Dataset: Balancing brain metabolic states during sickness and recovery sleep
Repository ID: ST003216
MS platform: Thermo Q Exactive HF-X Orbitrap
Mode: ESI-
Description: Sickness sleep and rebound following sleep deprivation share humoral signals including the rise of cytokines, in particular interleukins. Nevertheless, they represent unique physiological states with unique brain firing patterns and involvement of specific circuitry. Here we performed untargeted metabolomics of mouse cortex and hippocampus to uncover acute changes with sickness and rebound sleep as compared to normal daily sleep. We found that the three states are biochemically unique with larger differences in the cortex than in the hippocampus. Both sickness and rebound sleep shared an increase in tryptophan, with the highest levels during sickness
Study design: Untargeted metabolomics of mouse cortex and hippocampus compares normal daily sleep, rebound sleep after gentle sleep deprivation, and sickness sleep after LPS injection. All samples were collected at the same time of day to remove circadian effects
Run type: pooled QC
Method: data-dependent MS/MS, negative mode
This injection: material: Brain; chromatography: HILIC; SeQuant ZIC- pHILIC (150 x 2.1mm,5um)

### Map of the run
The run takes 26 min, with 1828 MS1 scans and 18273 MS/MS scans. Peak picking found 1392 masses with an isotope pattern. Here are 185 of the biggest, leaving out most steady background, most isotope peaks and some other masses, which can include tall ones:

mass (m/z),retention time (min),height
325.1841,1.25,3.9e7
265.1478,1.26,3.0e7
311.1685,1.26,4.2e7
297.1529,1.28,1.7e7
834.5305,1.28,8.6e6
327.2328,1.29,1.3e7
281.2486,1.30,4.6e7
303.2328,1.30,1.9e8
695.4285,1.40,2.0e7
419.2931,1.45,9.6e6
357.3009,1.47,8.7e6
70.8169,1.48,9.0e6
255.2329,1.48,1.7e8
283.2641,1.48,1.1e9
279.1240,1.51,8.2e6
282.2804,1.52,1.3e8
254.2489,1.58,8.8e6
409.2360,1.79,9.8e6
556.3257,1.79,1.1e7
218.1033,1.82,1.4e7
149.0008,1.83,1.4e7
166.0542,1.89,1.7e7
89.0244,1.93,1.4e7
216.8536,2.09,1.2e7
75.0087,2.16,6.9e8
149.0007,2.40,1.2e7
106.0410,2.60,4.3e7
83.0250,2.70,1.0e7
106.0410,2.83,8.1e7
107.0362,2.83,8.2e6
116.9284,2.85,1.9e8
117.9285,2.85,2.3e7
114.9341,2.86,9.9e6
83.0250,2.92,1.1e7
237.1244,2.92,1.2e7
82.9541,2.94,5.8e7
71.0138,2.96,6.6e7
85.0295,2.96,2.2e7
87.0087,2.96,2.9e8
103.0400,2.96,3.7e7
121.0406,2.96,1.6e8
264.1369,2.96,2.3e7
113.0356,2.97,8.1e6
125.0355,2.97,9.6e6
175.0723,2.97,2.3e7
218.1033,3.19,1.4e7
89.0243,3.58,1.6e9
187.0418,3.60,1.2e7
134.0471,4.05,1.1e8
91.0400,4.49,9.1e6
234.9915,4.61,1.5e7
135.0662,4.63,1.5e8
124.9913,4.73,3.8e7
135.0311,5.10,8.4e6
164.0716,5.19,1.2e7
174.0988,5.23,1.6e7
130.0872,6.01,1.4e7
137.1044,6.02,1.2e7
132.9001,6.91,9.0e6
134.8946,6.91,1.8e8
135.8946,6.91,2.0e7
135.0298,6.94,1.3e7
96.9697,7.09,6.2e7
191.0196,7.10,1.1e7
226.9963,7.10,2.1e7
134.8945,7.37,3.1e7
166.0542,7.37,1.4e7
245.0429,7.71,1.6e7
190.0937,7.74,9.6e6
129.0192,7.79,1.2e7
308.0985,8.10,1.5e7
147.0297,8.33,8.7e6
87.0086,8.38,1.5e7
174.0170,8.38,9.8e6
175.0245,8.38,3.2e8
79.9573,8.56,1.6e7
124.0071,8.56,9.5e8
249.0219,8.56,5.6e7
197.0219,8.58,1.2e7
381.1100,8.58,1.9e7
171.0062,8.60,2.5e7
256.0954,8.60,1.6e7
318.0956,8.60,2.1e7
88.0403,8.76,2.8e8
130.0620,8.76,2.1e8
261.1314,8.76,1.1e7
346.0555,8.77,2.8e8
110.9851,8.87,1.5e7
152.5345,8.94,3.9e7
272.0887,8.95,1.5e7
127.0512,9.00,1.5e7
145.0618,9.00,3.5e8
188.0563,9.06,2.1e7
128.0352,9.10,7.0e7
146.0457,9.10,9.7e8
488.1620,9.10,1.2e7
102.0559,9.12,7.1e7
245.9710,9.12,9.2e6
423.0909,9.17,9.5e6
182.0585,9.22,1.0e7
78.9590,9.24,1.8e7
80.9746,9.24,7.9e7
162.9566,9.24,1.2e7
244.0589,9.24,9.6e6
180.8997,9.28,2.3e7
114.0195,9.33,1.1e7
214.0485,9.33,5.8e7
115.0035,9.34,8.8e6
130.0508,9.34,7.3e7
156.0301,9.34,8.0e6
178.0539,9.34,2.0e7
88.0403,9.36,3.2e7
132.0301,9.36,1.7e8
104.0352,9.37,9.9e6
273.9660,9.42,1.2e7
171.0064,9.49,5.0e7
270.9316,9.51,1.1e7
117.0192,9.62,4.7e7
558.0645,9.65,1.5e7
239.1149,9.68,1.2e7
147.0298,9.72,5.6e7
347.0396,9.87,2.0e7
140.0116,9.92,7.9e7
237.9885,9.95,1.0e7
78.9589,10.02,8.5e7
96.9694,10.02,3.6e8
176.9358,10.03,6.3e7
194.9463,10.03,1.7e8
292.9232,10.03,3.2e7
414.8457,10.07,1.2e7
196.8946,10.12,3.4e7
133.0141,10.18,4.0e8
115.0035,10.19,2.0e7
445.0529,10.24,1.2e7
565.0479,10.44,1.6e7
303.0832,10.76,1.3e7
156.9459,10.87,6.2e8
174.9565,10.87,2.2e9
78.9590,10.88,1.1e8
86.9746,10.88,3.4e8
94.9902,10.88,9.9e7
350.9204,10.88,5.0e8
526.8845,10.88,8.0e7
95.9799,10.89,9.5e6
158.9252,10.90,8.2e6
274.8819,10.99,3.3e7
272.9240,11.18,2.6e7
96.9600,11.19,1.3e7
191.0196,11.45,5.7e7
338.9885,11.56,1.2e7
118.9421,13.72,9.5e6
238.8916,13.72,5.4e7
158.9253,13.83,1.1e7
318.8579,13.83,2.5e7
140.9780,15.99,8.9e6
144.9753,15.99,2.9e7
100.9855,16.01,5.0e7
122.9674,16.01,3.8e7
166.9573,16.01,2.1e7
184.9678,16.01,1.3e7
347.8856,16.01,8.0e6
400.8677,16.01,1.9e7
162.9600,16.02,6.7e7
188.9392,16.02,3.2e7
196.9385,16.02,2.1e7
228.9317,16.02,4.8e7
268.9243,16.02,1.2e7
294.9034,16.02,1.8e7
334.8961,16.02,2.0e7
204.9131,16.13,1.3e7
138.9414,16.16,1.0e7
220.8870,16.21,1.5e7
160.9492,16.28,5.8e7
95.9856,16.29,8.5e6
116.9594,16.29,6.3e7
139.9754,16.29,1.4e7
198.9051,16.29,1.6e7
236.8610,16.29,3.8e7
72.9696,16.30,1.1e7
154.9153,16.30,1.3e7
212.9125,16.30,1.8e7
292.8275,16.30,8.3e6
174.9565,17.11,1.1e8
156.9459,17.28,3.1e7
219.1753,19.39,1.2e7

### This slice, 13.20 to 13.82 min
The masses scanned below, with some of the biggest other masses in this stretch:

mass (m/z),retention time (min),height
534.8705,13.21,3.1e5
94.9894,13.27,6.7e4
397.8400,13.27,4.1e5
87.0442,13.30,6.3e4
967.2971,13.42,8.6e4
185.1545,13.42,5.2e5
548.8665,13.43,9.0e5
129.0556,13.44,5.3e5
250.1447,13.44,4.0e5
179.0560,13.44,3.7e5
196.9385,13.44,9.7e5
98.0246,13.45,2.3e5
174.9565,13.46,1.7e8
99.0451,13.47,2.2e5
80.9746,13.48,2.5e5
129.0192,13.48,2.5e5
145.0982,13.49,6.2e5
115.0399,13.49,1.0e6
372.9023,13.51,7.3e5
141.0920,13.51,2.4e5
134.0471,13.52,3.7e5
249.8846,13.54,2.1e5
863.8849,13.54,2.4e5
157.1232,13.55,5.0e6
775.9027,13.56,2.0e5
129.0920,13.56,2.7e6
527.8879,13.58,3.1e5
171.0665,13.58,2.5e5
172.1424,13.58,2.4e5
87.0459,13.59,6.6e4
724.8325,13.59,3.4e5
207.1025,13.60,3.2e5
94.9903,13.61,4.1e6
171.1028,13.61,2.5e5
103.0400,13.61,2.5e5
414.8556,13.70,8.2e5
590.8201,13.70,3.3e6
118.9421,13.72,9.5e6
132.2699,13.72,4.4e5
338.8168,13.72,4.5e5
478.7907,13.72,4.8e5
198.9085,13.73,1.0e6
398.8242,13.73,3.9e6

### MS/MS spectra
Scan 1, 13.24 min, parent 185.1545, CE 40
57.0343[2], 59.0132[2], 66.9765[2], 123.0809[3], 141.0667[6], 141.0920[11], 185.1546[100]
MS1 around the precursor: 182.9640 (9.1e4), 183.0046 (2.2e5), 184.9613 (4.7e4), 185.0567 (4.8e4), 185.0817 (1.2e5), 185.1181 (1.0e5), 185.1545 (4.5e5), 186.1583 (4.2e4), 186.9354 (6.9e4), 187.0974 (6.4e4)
Ion C11H21O2-, likely [M-H]- of C11H22O2; structure open. Likely class: Fatty Acyls.
Fragment ions:
- 57.0343 = C3H5O-
- 59.0132 = C2H3O2-
- 123.0809 = C8H11O-
- 141.0920 = C8H13O2-
- 185.1546 = precursor

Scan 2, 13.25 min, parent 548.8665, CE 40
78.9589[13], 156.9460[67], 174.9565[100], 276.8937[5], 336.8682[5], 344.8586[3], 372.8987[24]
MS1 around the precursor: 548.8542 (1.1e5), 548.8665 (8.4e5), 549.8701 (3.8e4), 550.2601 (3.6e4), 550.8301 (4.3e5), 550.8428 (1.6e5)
Reads as inorganic or metal-containing ion.

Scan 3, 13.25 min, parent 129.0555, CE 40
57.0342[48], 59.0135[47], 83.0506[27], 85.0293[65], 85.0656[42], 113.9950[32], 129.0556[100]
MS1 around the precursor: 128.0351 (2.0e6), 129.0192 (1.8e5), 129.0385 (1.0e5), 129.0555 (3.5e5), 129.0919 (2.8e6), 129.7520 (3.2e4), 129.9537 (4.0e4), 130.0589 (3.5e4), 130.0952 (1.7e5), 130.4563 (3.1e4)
Composition C6H9O3-; not identified further.
Fragment ions:
- 57.0342 = C3H5O-
- 59.0135 = C2H3O2-
- 83.0506 = C5H7O-
- 85.0293 = C4H5O2-
- 85.0656 = C5H9O-
- 129.0556 = precursor

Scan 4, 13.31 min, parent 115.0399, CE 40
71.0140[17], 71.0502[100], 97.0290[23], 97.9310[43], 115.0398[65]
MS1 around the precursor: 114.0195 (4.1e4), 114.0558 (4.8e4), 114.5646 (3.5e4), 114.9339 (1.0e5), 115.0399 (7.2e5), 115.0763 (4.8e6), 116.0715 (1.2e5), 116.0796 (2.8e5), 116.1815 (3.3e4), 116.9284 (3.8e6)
Ion C5H7O3-, likely [M-H]- of C5H8O3; structure open.
Fragment ions:
- 71.0140 = C3H3O2-
- 71.0502 = C4H7O-
- 97.0290 = C5H5O2-
- 115.0398 = precursor
Candidates for C5H8O3 [M-H]-, with the chance of each:
- 37% Levulinic acid, CC(=O)CCC(=O)O
- 9% 5-oxopentanoate, O=CCCCC(=O)O
- 4% 2-Oxopentanoic acid, CCCC(=O)C(=O)O
- 50% none of these

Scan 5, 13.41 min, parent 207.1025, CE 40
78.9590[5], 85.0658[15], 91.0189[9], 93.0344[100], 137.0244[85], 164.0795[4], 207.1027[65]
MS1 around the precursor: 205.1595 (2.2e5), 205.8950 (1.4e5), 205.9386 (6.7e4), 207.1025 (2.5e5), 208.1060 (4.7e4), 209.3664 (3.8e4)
Ion C12H15O3-, likely [M-H]- of C12H16O3; structure open. Likely class: Benzene and substituted derivatives.
Fragment ions:
- 85.0658 = C5H9O-
- 93.0344 = C6H5O-
- 137.0244 = C7H5O3-
- 207.1027 = precursor
Candidates for C12H16O3 [M-H]-, with the chance of each:
- 32% Isoamyl salicylate, CC(C)CCOC(=O)c1ccccc1O
- 21% Amyl salicylate, CCCCCOC(=O)c1ccccc1O
- 4% 2-methylbutyl 2-hydroxybenzoate, CCC(C)COC(=O)c1ccccc1O
- 43% none of these

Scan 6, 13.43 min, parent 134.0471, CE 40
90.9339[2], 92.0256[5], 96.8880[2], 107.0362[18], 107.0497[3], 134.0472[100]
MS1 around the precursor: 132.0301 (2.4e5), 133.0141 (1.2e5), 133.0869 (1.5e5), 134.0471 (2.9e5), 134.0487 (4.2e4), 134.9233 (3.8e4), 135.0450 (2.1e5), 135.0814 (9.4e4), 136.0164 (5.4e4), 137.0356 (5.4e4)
Composition C5H4N5-; not identified further.
Fragment ions:
- 92.0256 = C4H2N3-
- 107.0362 = C4H3N4-
- 134.0472 = precursor

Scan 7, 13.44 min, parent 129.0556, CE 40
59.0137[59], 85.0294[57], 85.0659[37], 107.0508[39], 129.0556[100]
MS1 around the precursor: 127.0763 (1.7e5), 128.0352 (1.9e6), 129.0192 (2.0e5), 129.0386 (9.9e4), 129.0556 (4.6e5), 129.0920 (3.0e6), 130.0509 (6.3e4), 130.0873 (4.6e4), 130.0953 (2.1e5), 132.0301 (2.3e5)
Composition C6H9O3-; not identified further.
Fragment ions:
- 59.0137 = C2H3O2-
- 85.0294 = C4H5O2-
- 85.0659 = C5H9O-
- 129.0556 = precursor

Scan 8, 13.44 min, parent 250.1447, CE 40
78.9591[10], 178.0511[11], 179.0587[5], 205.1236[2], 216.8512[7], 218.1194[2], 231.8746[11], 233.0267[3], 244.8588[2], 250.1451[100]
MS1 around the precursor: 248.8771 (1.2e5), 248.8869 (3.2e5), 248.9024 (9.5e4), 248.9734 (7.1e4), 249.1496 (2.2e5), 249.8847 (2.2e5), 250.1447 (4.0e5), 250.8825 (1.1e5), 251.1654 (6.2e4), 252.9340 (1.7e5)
Precursor loses CH4O to 218.1194, CH3NO to 205.1236. Formula: undetermined. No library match.

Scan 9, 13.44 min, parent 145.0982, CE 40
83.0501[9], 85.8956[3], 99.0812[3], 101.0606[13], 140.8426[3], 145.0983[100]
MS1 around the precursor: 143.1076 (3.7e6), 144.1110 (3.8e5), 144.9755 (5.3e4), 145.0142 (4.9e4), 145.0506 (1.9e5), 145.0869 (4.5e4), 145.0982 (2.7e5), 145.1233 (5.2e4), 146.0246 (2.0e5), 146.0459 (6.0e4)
Ion C6H13N2O2-, likely [M-H]- of C6H14N2O2; structure open. The spectrum may be mixed.
Fragment ions:
- 83.0501 = C5H7O-
- 101.0606 = C5H9O2-
- 145.0983 = precursor
Candidates for C6H14N2O2 [M-H]-, with the chance of each:
- 21% 2-(hydrazinylmethyl)pentanoic acid, CCCC(CNN)C(=O)O
- 4% 2-(hydrazinylmethyl)-3-methylbutanoic acid, CC(C)C(CNN)C(=O)O
- 75% none of these

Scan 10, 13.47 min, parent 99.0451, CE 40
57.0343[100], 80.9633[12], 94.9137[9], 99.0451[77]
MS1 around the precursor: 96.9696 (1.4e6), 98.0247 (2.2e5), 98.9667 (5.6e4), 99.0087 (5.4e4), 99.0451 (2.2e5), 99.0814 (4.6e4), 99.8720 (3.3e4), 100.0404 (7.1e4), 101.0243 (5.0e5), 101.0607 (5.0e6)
Ion C5H7O2-, likely [M-H]- of C5H8O2; structure open.
Fragment ions:
- 57.0343 = C3H5O-
- 99.0451 = precursor

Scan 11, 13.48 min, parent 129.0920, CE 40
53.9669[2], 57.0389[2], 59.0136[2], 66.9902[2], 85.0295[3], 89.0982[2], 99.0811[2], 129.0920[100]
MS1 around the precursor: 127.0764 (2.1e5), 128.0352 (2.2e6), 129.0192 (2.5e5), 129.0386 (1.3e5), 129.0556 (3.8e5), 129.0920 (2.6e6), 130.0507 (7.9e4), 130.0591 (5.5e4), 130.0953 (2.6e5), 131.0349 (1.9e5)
Ion C7H13O2-, likely [M-H]- of C7H14O2; structure open.
Fragment ions:
- 59.0136 = C2H3O2-
- 85.0295 = C4H5O2-
- 99.0811 = C6H11O-
- 129.0920 = precursor
Candidates for C7H14O2 [M-H]-, with the chance of each:
- 15% pentyl acetate, CCCCCOC(C)=O
- 4% 2-(3,3-dimethyloxiran-2-yl)propan-2-ol, CC(C)(O)C1OC1(C)C
- 81% none of these

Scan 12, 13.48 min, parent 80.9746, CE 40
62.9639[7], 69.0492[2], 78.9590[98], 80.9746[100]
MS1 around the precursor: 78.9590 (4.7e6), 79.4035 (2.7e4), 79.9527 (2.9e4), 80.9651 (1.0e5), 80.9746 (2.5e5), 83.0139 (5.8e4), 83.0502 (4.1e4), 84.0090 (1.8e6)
Reads as inorganic or metal-containing ion.

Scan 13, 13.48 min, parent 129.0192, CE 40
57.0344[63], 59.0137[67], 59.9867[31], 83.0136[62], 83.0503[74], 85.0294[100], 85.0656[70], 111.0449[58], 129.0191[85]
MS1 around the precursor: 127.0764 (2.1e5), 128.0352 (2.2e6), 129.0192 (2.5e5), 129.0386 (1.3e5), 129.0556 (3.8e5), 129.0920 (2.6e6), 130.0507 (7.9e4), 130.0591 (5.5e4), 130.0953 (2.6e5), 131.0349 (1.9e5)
Composition C5H5O4-; not identified further.
Fragment ions:
- 57.0344 = C3H5O-
- 59.0137 = C2H3O2-
- 83.0136 = C4H3O2-
- 85.0294 = C4H5O2-
- 129.0191 = precursor

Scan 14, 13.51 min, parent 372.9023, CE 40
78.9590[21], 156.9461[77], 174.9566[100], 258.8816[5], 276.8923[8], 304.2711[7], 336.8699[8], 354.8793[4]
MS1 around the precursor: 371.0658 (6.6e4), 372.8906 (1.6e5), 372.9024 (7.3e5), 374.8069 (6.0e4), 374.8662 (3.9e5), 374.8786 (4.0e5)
Reads as inorganic or metal-containing ion.

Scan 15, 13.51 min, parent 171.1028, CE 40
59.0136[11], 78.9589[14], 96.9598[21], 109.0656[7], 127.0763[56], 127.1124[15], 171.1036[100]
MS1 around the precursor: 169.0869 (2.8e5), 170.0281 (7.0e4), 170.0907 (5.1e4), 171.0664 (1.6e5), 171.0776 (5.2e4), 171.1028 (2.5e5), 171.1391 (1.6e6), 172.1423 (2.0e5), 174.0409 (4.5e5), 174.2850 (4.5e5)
Composition C9H15O3-; not identified further.
Fragment ions:
- 59.0136 = C2H3O2-
- 109.0656 = C7H9O-
- 127.0763 = C7H11O2-
- 127.1124 = C8H15O-
- 171.1036 = precursor

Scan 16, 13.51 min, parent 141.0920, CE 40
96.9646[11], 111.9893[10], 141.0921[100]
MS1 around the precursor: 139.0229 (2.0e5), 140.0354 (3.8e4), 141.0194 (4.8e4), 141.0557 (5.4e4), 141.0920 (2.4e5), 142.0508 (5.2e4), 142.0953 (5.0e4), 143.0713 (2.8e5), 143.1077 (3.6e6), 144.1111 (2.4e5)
Composition C8H13O2-; not identified further. Possibly formed in the source.

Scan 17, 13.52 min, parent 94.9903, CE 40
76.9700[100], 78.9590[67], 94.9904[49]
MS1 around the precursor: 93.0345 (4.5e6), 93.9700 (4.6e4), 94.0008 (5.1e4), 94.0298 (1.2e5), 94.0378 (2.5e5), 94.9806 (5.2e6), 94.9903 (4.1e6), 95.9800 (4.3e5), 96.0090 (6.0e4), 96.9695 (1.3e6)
Best ion formula, uncertain: CH4O3P-. The spectrum may be mixed.

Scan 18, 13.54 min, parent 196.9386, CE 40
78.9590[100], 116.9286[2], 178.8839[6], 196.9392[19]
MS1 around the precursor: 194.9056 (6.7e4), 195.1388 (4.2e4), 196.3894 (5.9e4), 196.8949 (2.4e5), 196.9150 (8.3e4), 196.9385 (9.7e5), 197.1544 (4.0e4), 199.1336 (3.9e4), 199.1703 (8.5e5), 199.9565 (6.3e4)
Likely Medronic acid, O=P(O)(O)CP(=O)(O)O (CH6O6P2, [M+Na-2H]-). This ion alone may not settle the call.
Fragment ions:
- 78.9590 = O3P- metaphosphate
- 196.9392 = precursor

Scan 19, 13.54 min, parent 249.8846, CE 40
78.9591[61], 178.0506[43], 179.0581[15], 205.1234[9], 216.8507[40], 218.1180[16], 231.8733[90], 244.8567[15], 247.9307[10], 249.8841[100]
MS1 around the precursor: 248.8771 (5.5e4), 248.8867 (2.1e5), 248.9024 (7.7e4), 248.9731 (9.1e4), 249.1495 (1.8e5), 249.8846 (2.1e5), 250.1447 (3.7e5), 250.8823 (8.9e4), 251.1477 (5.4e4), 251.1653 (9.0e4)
Reads as inorganic or metal-containing ion. The spectrum may be mixed.

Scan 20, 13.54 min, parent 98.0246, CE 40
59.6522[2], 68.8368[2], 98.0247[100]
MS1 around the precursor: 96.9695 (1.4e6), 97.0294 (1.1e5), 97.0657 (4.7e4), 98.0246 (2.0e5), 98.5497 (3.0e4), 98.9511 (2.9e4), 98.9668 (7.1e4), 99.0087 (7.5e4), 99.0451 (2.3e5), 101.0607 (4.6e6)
Composition C4H4NO2-; not identified further. This scan alone may not settle the call.

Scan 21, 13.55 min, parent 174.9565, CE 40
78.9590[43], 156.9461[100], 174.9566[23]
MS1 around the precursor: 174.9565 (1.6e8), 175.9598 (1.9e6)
Likely Medronic acid, O=P(O)(O)CP(=O)(O)O (CH6O6P2, [M-H]-).
Fragment ions:
- 78.9590 = O3P- metaphosphate
- 156.9461 = CH3O5P2-
- 174.9566 = precursor
Candidates for CH6O6P2 [M-H]-, with the chance of each:
- 81% Medronic acid, O=P(O)(O)CP(=O)(O)O
- 19% none of these

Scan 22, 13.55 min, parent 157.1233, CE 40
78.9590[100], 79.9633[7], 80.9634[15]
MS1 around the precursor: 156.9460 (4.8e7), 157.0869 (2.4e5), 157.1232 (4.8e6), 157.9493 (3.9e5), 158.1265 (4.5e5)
Best ion formula, uncertain: C9H17O2-. Much of the strong signal is not assigned to this ion. The spectrum may be mixed.

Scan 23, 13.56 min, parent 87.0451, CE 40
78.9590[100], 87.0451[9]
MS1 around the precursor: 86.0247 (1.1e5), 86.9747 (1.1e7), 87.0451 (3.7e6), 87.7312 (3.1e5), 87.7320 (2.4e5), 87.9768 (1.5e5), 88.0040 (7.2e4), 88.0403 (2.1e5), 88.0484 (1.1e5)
Best ion formula, uncertain: C4H7O2-. Much of the strong signal is not assigned to this ion. The spectrum may be mixed.

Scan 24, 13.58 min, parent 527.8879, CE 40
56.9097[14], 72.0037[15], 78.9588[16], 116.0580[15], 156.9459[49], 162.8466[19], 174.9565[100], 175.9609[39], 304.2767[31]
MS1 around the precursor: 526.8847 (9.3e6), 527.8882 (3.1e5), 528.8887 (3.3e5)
Reads as inorganic or metal-containing ion.

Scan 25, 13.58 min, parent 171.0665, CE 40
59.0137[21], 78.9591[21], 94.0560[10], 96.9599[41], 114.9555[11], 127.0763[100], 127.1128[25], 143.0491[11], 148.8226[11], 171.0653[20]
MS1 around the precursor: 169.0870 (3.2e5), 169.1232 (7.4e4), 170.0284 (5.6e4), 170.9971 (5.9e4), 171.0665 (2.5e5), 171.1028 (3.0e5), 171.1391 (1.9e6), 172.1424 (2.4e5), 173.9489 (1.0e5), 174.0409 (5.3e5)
Composition C8H11O4-; not identified further. The spectrum may be mixed.

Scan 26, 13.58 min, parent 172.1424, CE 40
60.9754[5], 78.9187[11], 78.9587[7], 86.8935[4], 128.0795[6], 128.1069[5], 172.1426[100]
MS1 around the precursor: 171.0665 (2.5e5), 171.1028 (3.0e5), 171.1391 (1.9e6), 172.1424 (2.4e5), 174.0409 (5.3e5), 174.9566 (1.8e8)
Best ion formula, uncertain: C10H19O2-. What was isolated is the M+1 isotope of that ion.

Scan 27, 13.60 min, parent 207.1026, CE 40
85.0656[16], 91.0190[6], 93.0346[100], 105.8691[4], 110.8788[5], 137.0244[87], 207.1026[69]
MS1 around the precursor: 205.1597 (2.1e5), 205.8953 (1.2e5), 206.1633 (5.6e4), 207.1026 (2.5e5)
Ion C12H15O3-, likely [M-H]- of C12H16O3; structure open.
Fragment ions:
- 85.0656 = C5H9O-
- 93.0346 = C6H5O-
- 137.0244 = C7H5O3-
- 207.1026 = precursor
Candidates for C12H16O3 [M-H]-, with the chance of each:
- 32% Isoamyl salicylate, CC(C)CCOC(=O)c1ccccc1O
- 21% Amyl salicylate, CCCCCOC(=O)c1ccccc1O
- 4% 2-methylbutyl 2-hydroxybenzoate, CCC(C)COC(=O)c1ccccc1O
- 43% none of these

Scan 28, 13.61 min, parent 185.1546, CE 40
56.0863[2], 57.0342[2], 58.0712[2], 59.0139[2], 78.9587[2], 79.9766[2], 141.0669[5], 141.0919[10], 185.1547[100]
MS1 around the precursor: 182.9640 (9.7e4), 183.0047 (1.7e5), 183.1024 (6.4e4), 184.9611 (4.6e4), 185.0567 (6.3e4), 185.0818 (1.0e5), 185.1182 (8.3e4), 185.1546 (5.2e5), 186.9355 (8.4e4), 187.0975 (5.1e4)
Ion C11H21O2-, likely [M-H]- of C11H22O2; structure open. This scan alone may not settle the call.
Fragment ions:
- 57.0342 = C3H5O-
- 59.0139 = C2H3O2-
- 141.0919 = C8H13O2-
- 185.1547 = precursor

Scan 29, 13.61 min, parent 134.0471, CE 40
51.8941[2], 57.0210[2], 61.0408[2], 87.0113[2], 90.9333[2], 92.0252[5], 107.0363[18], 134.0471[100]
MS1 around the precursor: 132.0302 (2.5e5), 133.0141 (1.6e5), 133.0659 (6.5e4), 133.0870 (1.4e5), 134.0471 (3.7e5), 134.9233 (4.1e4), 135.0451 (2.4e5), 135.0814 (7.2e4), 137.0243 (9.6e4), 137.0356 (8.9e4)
Composition C5H4N5-; not identified further.
Fragment ions:
- 92.0252 = C4H2N3-
- 107.0363 = C4H3N4-
- 134.0471 = precursor

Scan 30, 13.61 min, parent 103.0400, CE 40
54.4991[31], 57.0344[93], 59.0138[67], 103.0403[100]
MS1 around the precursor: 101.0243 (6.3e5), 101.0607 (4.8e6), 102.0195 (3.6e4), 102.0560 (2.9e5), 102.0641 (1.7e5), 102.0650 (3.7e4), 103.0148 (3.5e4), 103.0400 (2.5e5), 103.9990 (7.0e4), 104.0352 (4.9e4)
Composition C4H7O3-; not identified further.
Fragment ions:
- 57.0344 = C3H5O-
- 59.0138 = C2H3O2-
- 103.0403 = precursor

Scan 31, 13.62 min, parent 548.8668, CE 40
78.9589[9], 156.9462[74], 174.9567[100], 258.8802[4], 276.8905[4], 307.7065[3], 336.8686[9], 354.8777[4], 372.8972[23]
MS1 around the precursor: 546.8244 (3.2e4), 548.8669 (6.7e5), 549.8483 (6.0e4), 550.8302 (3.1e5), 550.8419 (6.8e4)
Reads as inorganic or metal-containing ion.

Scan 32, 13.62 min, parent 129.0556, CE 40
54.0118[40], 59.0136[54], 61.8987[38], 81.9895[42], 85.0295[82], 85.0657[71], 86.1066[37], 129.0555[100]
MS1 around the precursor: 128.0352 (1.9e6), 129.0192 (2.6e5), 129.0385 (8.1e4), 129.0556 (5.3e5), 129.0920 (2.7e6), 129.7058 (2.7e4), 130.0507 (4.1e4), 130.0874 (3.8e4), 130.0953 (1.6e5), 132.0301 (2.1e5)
Composition C6H9O3-; not identified further.
Fragment ions:
- 59.0136 = C2H3O2-
- 85.0295 = C4H5O2-
- 85.0657 = C5H9O-
- 129.0555 = precursor

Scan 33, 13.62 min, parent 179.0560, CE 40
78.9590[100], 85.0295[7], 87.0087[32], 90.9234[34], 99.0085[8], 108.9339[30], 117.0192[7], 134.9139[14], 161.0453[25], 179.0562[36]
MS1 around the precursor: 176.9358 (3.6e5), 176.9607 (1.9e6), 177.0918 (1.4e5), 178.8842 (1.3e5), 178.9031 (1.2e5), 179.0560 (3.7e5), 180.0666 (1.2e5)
Composition C6H11O6-; not identified further. Much of the strong signal is not assigned to this ion.

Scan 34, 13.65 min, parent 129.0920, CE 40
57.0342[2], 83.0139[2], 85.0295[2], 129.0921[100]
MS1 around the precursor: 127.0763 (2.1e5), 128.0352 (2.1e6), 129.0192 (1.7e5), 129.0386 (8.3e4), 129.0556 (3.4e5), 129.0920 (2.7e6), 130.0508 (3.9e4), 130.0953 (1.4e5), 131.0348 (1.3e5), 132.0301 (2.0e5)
Ion C7H13O2-, likely [M-H]- of C7H14O2; structure open.
Fragment ions:
- 57.0342 = C3H5O-
- 85.0295 = C4H5O2-
- 129.0921 = precursor

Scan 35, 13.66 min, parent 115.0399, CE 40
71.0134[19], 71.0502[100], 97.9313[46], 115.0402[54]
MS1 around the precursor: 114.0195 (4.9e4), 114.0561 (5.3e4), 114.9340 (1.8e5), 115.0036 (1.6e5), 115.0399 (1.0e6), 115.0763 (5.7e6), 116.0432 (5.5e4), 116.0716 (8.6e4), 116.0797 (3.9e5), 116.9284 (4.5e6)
Ion C5H7O3-, likely [M-H]- of C5H8O3; structure open.
Fragment ions:
- 71.0134 = C3H3O2-
- 71.0502 = C4H7O-
- 115.0402 = precursor
Candidates for C5H8O3 [M-H]-, with the chance of each:
- 21% Levulinic acid, CC(=O)CCC(=O)O
- 6% 3-Oxopentanoic acid, CCC(=O)CC(=O)O
- 5% 5-oxopentanoate, O=CCCCC(=O)O
- 68% none of these

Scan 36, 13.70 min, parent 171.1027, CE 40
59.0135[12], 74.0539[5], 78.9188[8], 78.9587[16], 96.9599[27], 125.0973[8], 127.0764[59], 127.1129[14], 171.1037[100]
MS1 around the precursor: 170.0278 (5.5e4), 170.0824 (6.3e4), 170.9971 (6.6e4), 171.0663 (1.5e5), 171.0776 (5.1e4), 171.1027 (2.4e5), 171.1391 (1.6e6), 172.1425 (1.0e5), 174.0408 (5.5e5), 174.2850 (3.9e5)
Composition C9H15O3-; not identified further.
Fragment ions:
- 59.0135 = C2H3O2-
- 125.0973 = C8H13O-
- 127.0764 = C7H11O2-
- 127.1129 = C8H15O-
- 171.1037 = precursor

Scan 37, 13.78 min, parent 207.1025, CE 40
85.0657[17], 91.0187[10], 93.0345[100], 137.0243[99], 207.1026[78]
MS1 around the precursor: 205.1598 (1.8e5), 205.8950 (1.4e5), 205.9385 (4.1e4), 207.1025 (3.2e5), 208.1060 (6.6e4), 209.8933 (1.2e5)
Ion C12H15O3-, likely [M-H]- of C12H16O3; structure open.
Fragment ions:
- 85.0657 = C5H9O-
- 93.0345 = C6H5O-
- 137.0243 = C7H5O3-
- 207.1026 = precursor
Candidates for C12H16O3 [M-H]-, with the chance of each:
- 32% Isoamyl salicylate, CC(C)CCOC(=O)c1ccccc1O
- 21% Amyl salicylate, CCCCCOC(=O)c1ccccc1O
- 4% 2-methylbutyl 2-hydroxybenzoate, CCC(C)COC(=O)c1ccccc1O
- 43% none of these

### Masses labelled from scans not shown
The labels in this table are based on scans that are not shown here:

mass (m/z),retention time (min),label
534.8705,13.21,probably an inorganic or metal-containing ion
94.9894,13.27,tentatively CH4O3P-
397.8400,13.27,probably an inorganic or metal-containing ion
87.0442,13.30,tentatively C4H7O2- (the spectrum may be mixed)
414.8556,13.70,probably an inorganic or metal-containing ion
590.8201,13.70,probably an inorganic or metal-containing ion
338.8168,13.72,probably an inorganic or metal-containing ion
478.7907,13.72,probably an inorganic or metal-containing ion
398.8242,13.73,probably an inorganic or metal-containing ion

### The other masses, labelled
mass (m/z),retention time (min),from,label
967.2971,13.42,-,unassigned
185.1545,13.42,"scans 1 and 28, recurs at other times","probably C11H22O2 [M-H]- (perhaps background, or a peak's tail)"
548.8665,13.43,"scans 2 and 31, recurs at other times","probably an inorganic or metal-containing ion (perhaps background, or a peak's tail)"
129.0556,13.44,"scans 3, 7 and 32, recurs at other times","C6H9O3- (perhaps background, or a peak's tail)"
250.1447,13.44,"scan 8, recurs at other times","unassigned (perhaps background, or a peak's tail)"
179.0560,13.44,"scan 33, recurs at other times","probably C6H11O6- (the spectrum may be mixed) (perhaps background, or a peak's tail)"
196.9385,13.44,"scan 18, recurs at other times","likely Medronic acid, CH6O6P2 [M+Na-2H]- (perhaps background, or a peak's tail)"
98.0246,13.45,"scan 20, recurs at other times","probably C4H4NO2- (perhaps background, or a peak's tail)"
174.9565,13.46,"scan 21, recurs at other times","likely Medronic acid, CH6O6P2 [M-H]- (perhaps background, or a peak's tail)"
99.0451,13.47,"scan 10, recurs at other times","probably C5H8O2 [M-H]- (perhaps background, or a peak's tail)"
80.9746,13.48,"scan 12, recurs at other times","probably an inorganic or metal-containing ion (perhaps background, or a peak's tail)"
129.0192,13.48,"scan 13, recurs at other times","C5H5O4- (perhaps background, or a peak's tail)"
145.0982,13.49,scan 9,probably C6H14N2O2 [M-H]- (the spectrum may be mixed)
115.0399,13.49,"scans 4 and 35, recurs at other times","probably C5H8O3 [M-H]- (perhaps background, or a peak's tail)"
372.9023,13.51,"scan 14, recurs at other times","probably an inorganic or metal-containing ion (perhaps background, or a peak's tail)"
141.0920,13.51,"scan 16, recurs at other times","probably C8H13O2- (perhaps background, or a peak's tail)"
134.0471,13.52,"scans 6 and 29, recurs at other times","C5H4N5- (perhaps background, or a peak's tail)"
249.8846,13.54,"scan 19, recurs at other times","probably an inorganic or metal-containing ion (perhaps background, or a peak's tail)"
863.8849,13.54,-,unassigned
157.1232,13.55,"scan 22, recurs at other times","tentatively C9H17O2- (the spectrum may be mixed) (perhaps background, or a peak's tail)"
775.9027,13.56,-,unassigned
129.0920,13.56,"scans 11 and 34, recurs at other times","probably C7H14O2 [M-H]- (perhaps background, or a peak's tail)"
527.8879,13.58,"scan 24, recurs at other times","probably an inorganic or metal-containing ion (perhaps background, or a peak's tail)"
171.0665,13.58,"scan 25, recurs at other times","probably C8H11O4- (the spectrum may be mixed) (perhaps background, or a peak's tail)"
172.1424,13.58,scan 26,perhaps an isotope peak of C10H19O2-
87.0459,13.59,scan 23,tentatively C4H7O2- (the spectrum may be mixed)
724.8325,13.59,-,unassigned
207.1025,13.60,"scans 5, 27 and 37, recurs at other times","probably C12H16O3 [M-H]- (perhaps background, or a peak's tail)"
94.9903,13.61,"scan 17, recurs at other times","tentatively CH4O3P- (the spectrum may be mixed) (perhaps background, or a peak's tail)"
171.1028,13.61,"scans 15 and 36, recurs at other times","C9H15O3- (perhaps background, or a peak's tail)"
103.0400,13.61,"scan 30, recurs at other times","C4H7O3- (perhaps background, or a peak's tail)"
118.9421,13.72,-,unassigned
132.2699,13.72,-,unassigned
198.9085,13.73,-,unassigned